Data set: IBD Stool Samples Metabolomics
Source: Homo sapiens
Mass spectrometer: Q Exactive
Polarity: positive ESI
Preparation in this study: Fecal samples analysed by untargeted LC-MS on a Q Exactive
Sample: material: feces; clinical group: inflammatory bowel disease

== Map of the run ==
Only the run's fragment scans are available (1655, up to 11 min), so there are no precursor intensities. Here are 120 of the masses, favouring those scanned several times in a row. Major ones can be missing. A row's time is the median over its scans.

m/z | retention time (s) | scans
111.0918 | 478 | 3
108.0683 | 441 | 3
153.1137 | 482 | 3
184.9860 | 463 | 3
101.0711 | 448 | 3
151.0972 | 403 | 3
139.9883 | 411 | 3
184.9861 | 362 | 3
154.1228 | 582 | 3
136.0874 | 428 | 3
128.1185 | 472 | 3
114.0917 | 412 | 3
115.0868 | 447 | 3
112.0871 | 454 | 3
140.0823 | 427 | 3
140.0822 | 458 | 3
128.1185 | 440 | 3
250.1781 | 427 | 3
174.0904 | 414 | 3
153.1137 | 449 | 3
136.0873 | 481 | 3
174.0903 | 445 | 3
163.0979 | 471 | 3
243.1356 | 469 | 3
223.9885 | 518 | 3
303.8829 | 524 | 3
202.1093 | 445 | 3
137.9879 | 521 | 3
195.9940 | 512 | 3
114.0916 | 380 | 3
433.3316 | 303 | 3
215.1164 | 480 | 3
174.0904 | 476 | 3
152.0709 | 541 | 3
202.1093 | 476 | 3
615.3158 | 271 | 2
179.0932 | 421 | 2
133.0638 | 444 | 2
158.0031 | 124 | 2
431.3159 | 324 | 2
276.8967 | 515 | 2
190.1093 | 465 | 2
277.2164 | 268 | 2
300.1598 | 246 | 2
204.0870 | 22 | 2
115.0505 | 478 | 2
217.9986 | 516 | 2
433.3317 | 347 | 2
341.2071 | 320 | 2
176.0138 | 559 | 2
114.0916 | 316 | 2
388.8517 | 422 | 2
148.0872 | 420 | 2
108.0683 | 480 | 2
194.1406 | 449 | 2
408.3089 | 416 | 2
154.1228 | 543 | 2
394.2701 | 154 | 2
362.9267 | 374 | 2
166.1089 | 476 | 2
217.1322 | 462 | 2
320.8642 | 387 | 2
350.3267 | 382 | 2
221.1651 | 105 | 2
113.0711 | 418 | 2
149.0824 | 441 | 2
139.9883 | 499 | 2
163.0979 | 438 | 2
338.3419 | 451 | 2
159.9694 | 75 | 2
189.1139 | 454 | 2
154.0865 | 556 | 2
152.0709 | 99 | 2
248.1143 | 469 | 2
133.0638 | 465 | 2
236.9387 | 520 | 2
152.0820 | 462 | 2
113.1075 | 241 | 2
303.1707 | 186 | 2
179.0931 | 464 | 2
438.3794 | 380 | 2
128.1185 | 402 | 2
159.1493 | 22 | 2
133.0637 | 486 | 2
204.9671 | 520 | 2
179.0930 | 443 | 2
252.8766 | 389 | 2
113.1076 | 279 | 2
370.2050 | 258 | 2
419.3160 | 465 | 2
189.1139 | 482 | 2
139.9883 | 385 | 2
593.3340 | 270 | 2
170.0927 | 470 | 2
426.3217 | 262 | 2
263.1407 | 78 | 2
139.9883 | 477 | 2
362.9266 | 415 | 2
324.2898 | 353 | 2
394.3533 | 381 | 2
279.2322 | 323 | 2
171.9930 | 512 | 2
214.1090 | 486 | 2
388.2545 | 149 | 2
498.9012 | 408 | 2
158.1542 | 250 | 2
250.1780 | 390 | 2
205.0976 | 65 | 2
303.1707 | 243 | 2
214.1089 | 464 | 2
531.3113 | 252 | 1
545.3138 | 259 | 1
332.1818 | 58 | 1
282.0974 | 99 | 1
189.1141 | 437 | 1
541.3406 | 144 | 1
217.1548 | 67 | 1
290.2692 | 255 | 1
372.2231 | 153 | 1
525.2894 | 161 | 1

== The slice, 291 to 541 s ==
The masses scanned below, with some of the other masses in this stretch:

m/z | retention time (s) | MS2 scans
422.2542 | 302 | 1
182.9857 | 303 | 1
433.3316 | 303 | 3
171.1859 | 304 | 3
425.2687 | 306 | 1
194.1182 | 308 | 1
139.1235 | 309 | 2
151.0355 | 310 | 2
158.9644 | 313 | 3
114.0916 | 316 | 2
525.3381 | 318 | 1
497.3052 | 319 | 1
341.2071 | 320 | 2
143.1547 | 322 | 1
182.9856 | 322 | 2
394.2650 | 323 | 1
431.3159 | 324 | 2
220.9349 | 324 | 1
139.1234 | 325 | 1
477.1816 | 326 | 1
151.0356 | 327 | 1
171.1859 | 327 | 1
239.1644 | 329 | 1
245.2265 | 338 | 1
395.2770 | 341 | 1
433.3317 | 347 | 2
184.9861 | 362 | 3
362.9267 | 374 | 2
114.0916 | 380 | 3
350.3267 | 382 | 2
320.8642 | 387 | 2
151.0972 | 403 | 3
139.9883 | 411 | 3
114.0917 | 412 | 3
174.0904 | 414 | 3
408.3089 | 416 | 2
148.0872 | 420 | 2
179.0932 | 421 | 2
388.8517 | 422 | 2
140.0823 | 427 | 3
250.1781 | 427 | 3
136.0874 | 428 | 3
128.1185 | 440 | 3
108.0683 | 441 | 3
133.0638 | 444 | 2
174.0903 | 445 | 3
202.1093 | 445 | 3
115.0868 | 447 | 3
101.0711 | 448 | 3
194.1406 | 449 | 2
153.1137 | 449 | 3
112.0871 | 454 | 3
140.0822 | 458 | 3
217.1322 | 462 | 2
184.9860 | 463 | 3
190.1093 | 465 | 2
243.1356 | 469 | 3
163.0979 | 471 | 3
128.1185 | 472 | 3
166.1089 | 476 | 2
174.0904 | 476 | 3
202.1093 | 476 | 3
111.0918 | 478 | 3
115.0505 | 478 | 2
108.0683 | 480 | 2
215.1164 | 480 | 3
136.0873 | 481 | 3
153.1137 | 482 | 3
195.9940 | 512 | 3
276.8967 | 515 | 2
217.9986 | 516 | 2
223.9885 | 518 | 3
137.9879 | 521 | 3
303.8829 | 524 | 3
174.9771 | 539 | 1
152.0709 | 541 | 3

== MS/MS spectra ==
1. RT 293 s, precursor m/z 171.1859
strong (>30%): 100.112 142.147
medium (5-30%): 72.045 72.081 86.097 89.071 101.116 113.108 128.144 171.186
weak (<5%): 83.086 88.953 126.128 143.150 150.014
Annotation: C10H23N2+; most likely C10H22N2 as [M+H]+. No structure assigned. Estimated probability 0.88.
Peak formulas, by exact mass: 72.081 C4H10N+ (C6H13N lost); 86.097 C5H12N+ (C5H11N lost); 100.112 C6H14N+ (C4H9N lost); 113.108 C6H13N2+ (C4H10 lost); 128.144 C8H18N+ (C2H5N lost); 171.186 C10H23N2+ precursor
Ranked candidates for C10H22N2 [M+H]+: N,N,N',N'-tetraethylethene-1,2-diamine, CCN(C=CN(CC)CC)CC: 0.17; none of these: 0.83

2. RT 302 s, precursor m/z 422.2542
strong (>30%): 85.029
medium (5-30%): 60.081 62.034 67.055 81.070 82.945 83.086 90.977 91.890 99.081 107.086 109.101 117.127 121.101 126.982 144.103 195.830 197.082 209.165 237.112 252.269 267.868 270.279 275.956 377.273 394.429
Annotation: C23H36NO6+; most likely C23H35NO6 as [M+H]+. No structure assigned. Estimated probability 0.78.
Peak formulas, by exact mass: 60.081 C3H10N+; 67.055 C5H7+; 81.070 C6H9+; 83.086 C6H11+; 85.029 C4H5O2+; 99.081 C6H11O+; 107.086 C8H11+; 109.101 C8H13+; 117.127 C7H17O+; 121.101 C9H13+; 144.103 C7H14NO2+; 197.082 C10H13O4+; 237.112 C13H17O4+

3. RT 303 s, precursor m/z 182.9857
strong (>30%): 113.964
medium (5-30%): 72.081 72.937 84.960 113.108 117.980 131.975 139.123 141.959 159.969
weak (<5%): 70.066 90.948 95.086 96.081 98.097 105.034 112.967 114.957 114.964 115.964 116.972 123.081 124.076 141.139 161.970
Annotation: Likely inorganic or metal-containing ion. Estimated probability 0.80.

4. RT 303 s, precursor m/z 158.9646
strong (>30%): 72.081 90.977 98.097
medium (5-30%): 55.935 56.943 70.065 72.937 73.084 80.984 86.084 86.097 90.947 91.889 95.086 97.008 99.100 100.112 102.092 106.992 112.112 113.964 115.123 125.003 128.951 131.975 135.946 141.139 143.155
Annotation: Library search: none. No confident formula.

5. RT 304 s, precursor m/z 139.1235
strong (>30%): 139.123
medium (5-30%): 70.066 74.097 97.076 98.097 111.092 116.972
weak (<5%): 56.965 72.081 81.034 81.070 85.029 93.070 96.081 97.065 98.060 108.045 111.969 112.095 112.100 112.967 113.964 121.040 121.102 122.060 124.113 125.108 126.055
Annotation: Ion formula probably C8H15N2+. This spectrum alone may not be enough to confirm it. Estimated probability 0.73.
Peak formulas, by exact mass: 70.066 C4H8N+ (C4H7N lost); 72.081 C4H10N+ (C4H5N lost); 74.097 C4H12N+ (C4H3N lost); 81.070 C6H9+ (C2H6N2 lost); 93.070 C7H9+ (CH6N2 lost); 96.081 C6H10N+ (C2H5N lost); 97.076 C5H9N2+ (C3H6 lost); 98.097 C6H12N+ (C2H3N lost); 111.092 C6H11N2+ (C2H4 lost); 139.123 C8H15N2+ precursor

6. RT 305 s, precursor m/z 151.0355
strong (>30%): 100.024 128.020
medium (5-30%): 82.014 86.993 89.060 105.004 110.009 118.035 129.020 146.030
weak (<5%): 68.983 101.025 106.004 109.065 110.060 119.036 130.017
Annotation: Probably not a sample metabolite as such: magnesium adduct ion, MgC5H7N2O2+. Estimated probability 0.79.

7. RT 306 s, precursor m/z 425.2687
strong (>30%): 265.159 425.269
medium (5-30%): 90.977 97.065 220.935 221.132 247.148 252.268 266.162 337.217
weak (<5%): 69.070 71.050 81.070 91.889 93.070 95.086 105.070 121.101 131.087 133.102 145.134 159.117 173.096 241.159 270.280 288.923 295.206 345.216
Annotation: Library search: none. Tentative formulas, best first: C27H37O4+, score 0.32. By mass alone: 159.117 C12H15+, 145.134 C7H17N2O+, 133.102 C10H13+, 121.101 C9H13+, 105.070 C8H9+, 97.065 C6H9O+, 95.086 C7H11+, 93.070 C7H9+, 81.070 C6H9+, 71.050 C4H7O+, 69.070 C5H9+.

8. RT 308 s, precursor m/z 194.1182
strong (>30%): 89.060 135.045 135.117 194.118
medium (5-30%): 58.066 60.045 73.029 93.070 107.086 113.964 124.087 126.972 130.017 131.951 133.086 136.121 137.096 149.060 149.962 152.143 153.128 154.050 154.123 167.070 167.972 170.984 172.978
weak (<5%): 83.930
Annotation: Ion formula probably C11H16NO2+. A better scan would help confirm this. Estimated probability 0.78.
Peak formulas, by exact mass: 58.066 C3H8N+; 60.045 C2H6NO+; 73.029 C3H5O2+; 93.070 C7H9+; 107.086 C8H11+ (C3H5NO2 lost); 135.045 C8H7O2+ (C3H9N lost); 135.117 C10H15+ (CHNO2 lost); 137.096 C9H13O+ (C2H3NO lost); 149.060 C9H9O2+ (C2H7N lost); 194.118 C11H16NO2+ precursor
Ranked candidates: (3-carboxyphenyl)methyl-trimethylazanium, C[N+](C)(C)Cc1cccc(C(=O)O)c1 as [M]+: 0.24; (4-carboxyphenyl)methyl-trimethylazanium, C[N+](C)(C)Cc1ccc(C(=O)O)cc1 as [M]+: 0.13; 1,3-Benzodioxolylbutanamine, CCC(N)Cc1ccc2c(c1)OCO2 as [M+H]+: 0.05; none of these: 0.58

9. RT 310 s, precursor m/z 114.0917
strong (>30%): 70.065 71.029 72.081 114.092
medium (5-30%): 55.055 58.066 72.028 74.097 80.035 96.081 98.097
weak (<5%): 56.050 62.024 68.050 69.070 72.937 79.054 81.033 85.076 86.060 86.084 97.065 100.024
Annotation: C6H12NO+; most likely C6H11NO as [M+H]+. No structure assigned. Estimated probability 0.87.
Peak formulas, by exact mass: 55.055 C4H7+ (C2H5NO lost); 58.066 C3H8N+ (C3H4O lost); 70.065 C4H8N+ (C2H4O lost); 72.081 C4H10N+ (C2H2O lost); 79.054 C6H7+ (H2O + NH3 lost); 96.081 C6H10N+ (H2O lost); 114.092 C6H12NO+ precursor
Ranked candidates for C6H11NO [M+H]+: 3-iminohexan-2-one, CCCC(=N)C(C)=O: 0.08; 2-Acetylpyrrolidine, CC(=O)C1CCCN1: 0.05; 5-iminohexan-2-one, CC(=N)CCC(C)=O: 0.03; none of these: 0.84

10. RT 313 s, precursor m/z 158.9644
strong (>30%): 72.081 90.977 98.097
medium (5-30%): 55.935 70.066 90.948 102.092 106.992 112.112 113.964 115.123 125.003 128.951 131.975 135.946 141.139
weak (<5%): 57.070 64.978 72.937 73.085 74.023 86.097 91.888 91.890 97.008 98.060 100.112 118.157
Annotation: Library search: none. No confident formula.

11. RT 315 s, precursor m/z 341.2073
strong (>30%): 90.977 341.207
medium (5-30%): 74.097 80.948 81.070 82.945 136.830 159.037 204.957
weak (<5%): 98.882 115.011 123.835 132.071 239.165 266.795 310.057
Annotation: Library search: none. No confident formula. By mass alone: 81.070 C6H9+, 74.097 C4H12N+.

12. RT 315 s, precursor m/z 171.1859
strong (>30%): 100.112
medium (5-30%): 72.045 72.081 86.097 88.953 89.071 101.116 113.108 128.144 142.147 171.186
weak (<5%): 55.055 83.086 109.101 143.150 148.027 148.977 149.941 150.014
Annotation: C10H23N2+; most likely C10H22N2 as [M+H]+. No structure assigned. Estimated probability 0.88.
Peak formulas, by exact mass: 72.081 C4H10N+ (C6H13N lost); 86.097 C5H12N+ (C5H11N lost); 100.112 C6H14N+ (C4H9N lost); 113.108 C6H13N2+ (C4H10 lost); 128.144 C8H18N+ (C2H5N lost); 171.186 C10H23N2+ precursor
Ranked candidates for C10H22N2 [M+H]+: N,N,N',N'-tetraethylethene-1,2-diamine, CCN(C=CN(CC)CC)CC: 0.17; none of these: 0.83

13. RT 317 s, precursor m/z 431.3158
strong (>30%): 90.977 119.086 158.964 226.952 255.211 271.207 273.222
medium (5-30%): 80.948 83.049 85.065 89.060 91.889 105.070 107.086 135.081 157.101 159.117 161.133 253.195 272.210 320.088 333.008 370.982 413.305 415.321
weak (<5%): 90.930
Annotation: C27H43O4+; most likely C27H42O4 as [M+H]+. No structure assigned. A better scan would help confirm this. Estimated probability 0.90.
Peak formulas, by exact mass: 83.049 C5H7O+; 85.065 C5H9O+; 105.070 C8H9+; 107.086 C8H11+; 119.086 C9H11+; 135.081 C9H11O+; 157.101 C12H13+; 159.117 C12H15+; 161.133 C12H17+; 253.195 C19H25+; 255.211 C19H27+; 271.207 C19H27O+; 273.222 C19H29O+; 413.305 C27H41O3+ (H2O lost)

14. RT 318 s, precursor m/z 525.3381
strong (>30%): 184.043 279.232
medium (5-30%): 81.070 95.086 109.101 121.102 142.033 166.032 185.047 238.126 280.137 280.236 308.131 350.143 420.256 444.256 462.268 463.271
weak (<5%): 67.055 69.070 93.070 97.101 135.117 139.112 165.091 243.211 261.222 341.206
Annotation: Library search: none. No confident formula. By mass alone: 121.102 C9H13+, 109.101 C8H13+, 95.086 C7H11+, 81.070 C6H9+.

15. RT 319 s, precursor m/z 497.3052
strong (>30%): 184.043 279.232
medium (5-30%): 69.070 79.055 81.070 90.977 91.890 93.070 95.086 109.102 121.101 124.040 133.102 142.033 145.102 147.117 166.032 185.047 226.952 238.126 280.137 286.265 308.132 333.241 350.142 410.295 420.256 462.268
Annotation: Ion formula probably C26H45N2O5S+. Estimated probability 0.54.
Peak formulas, by exact mass: 69.070 C5H9+; 79.055 C6H7+; 81.070 C6H9+; 93.070 C7H9+; 95.086 C7H11+; 109.102 C8H13+; 121.101 C9H13+; 124.040 C6H6NO2+; 133.102 C10H13+; 142.033 C6H8NOS+; 145.102 C11H13+; 147.117 C11H15+; 166.032 C8H8NOS+; 184.043 C8H10NO2S+; 238.126 C13H20NOS+; 279.232 C18H31O2+; 280.137 C15H22NO2S+; 308.132 C16H22NO3S+; 462.268 C26H40NO4S+ (H2O + NH3 lost)
Ranked candidates for C26H44N2O5S [M+H]+: NS(=O)(=O)c1ccc(CCNC(=O)CCCCCCCCCCCCCCCCC(=O)O)cc1: 0.08; O=C(O)CCCCCCCCCCCCCCCCC(=O)NCCc1ccc(NS(=O)O)cc1: 0.05; none of these: 0.87

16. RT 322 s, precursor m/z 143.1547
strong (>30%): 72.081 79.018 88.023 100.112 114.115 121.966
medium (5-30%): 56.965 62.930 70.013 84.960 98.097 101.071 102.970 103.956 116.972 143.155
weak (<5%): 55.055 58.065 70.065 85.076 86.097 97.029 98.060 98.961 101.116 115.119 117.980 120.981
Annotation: C8H19N2+; most likely C8H18N2 as [M+H]+. No structure assigned. Some main peaks are unassigned, so the spectrum may be mixed.

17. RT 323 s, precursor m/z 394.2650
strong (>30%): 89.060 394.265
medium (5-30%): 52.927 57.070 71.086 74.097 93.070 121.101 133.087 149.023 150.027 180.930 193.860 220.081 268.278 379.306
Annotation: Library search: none. No confident formula. By mass alone: 133.087 C6H13O3+, 121.101 C9H13+, 93.070 C7H9+, 89.060 C4H9O2+, 74.097 C4H12N+, 71.086 C5H11+, 57.070 C4H9+. Possible markers: 133.087 (polyethylene glycol unit), 89.060 (polyethylene glycol unit).

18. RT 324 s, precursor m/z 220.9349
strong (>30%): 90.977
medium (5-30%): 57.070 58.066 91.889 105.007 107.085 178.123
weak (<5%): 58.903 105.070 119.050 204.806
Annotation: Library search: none. No confident formula.

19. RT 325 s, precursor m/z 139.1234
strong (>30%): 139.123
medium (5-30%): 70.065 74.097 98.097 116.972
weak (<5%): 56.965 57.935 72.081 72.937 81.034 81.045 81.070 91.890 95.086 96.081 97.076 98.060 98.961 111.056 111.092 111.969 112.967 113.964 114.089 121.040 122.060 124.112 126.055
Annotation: Ion formula probably C8H15N2+. This spectrum alone may not be enough to confirm it. Estimated probability 0.73.
Peak formulas, by exact mass: 70.065 C4H8N+ (C4H7N lost); 72.081 C4H10N+ (C4H5N lost); 74.097 C4H12N+ (C4H3N lost); 81.070 C6H9+ (C2H6N2 lost); 95.086 C7H11+ (CH4N2 lost); 96.081 C6H10N+ (C2H5N lost); 97.076 C5H9N2+ (C3H6 lost); 98.097 C6H12N+ (C2H3N lost); 111.092 C6H11N2+ (C2H4 lost); 139.123 C8H15N2+ precursor

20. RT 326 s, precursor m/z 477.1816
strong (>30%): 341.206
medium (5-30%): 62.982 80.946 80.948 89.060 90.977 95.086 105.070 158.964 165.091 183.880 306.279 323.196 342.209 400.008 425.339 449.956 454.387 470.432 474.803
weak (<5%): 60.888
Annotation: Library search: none. No confident formula. By mass alone: 165.091 C10H13O2+, 105.070 C8H9+, 95.086 C7H11+, 89.060 C4H9O2+.

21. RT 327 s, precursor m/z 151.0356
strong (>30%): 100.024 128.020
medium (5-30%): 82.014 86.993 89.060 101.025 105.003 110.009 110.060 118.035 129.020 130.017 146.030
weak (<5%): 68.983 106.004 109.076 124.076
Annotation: Probably not a sample metabolite as such: magnesium adduct ion, MgC5H7N2O2+. Estimated probability 0.79.

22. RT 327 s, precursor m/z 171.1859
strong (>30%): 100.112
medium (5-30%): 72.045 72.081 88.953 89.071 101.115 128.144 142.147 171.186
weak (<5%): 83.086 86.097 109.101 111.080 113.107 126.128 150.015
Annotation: C10H23N2+; most likely C10H22N2 as [M+H]+. No structure assigned. Estimated probability 0.87.
Peak formulas, by exact mass: 72.081 C4H10N+ (C6H13N lost); 86.097 C5H12N+ (C5H11N lost); 100.112 C6H14N+ (C4H9N lost); 113.107 C6H13N2+ (C4H10 lost); 128.144 C8H18N+ (C2H5N lost); 171.186 C10H23N2+ precursor
Ranked candidates for C10H22N2 [M+H]+: N,N,N',N'-tetraethylethene-1,2-diamine, CCN(C=CN(CC)CC)CC: 0.17; none of these: 0.83

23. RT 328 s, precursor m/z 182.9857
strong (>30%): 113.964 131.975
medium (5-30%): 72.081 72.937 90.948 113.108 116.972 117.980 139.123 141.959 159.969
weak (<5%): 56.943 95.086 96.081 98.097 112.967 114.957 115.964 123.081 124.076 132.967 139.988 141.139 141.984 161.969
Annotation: Likely inorganic or metal-containing ion. Estimated probability 0.80.

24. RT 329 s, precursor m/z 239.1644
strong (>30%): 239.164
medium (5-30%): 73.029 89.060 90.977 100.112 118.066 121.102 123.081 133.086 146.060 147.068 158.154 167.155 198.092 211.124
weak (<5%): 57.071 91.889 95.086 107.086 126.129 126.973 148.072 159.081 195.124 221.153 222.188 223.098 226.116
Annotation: The ion is C14H23O3+. A better scan would help confirm this.

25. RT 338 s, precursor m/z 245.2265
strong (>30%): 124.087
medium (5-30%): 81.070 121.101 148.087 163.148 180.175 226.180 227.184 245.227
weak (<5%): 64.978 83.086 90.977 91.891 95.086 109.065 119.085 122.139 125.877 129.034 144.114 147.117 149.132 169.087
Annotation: The ion is C18H29+. A better scan would help confirm this. Some main peaks are unassigned, so the spectrum may be mixed.

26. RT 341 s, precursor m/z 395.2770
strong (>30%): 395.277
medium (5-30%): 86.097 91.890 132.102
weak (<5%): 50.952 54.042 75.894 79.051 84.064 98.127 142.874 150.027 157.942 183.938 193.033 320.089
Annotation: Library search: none. No confident formula. By mass alone: 132.102 C6H14NO2+, 86.097 C5H12N+. Possible markers: 86.097 (leucine or isoleucine immonium).

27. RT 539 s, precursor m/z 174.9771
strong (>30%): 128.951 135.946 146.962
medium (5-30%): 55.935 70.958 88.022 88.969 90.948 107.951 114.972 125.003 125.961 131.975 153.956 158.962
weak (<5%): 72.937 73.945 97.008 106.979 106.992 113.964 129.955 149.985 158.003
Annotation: Likely inorganic or metal-containing ion. Estimated probability 0.80.

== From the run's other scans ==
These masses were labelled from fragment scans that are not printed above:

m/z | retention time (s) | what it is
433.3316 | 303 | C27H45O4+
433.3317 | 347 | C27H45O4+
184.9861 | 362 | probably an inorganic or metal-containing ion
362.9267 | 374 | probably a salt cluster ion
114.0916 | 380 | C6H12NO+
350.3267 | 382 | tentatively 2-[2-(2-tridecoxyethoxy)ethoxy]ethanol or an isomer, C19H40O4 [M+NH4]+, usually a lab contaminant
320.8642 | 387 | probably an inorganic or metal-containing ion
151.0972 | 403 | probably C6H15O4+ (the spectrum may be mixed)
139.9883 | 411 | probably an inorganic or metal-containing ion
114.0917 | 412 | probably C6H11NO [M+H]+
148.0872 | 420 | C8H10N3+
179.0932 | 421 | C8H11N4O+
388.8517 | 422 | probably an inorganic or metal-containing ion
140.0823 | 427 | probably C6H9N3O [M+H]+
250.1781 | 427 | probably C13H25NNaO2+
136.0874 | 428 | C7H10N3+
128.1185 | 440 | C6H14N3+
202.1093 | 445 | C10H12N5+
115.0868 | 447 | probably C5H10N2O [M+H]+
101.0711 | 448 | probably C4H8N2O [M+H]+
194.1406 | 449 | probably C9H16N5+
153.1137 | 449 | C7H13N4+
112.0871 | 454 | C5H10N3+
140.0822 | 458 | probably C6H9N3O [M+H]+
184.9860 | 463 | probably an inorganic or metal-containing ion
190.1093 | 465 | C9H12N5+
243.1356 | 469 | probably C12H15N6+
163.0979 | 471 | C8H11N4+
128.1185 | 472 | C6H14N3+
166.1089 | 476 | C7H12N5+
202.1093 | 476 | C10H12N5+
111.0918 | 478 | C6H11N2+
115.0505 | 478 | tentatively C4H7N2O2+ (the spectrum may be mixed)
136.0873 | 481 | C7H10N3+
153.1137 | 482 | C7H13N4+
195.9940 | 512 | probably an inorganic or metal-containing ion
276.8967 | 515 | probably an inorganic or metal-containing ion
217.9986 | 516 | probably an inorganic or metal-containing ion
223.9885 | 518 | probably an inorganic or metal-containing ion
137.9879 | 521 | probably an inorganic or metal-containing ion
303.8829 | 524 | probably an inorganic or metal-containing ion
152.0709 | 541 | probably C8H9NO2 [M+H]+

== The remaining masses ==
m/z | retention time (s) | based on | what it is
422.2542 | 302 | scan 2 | probably C23H35NO6 [M+H]+
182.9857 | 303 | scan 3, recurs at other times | probably an inorganic or metal-containing ion (perhaps background, or a peak's tail)
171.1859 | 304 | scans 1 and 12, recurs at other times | probably C10H22N2 [M+H]+ (perhaps background, or a peak's tail)
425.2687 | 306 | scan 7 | unknown
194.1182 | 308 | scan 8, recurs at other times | tentatively C11H16NO2+ (perhaps background, or a peak's tail)
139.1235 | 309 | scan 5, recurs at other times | tentatively C8H15N2+ (perhaps background, or a peak's tail)
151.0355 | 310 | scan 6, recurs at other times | probably a magnesium adduct ion (perhaps background, or a peak's tail)
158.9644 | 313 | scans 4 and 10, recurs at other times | unknown (perhaps background, or a peak's tail)
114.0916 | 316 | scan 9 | probably C6H11NO [M+H]+
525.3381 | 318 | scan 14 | unknown
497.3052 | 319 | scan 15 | tentatively C26H45N2O5S+
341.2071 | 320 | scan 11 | unknown
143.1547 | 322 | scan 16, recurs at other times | probably C8H18N2 [M+H]+ (the spectrum may be mixed) (perhaps background, or a peak's tail)
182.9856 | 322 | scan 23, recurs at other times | probably an inorganic or metal-containing ion (perhaps background, or a peak's tail)
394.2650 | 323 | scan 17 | unknown
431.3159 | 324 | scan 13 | probably C27H42O4 [M+H]+
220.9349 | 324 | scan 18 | unknown
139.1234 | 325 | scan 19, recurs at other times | tentatively C8H15N2+ (perhaps background, or a peak's tail)
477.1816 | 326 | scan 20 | unknown
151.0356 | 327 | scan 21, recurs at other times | probably a magnesium adduct ion (perhaps background, or a peak's tail)
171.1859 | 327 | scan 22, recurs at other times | probably C10H22N2 [M+H]+ (perhaps background, or a peak's tail)
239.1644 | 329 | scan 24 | probably C14H23O3+
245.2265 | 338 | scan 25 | probably C18H29+ (the spectrum may be mixed)
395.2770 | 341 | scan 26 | unknown
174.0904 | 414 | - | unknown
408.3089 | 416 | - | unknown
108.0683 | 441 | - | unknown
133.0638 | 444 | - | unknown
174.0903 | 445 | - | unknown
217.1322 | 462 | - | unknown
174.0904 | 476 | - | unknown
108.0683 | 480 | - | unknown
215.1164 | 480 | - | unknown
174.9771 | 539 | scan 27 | probably an inorganic or metal-containing ion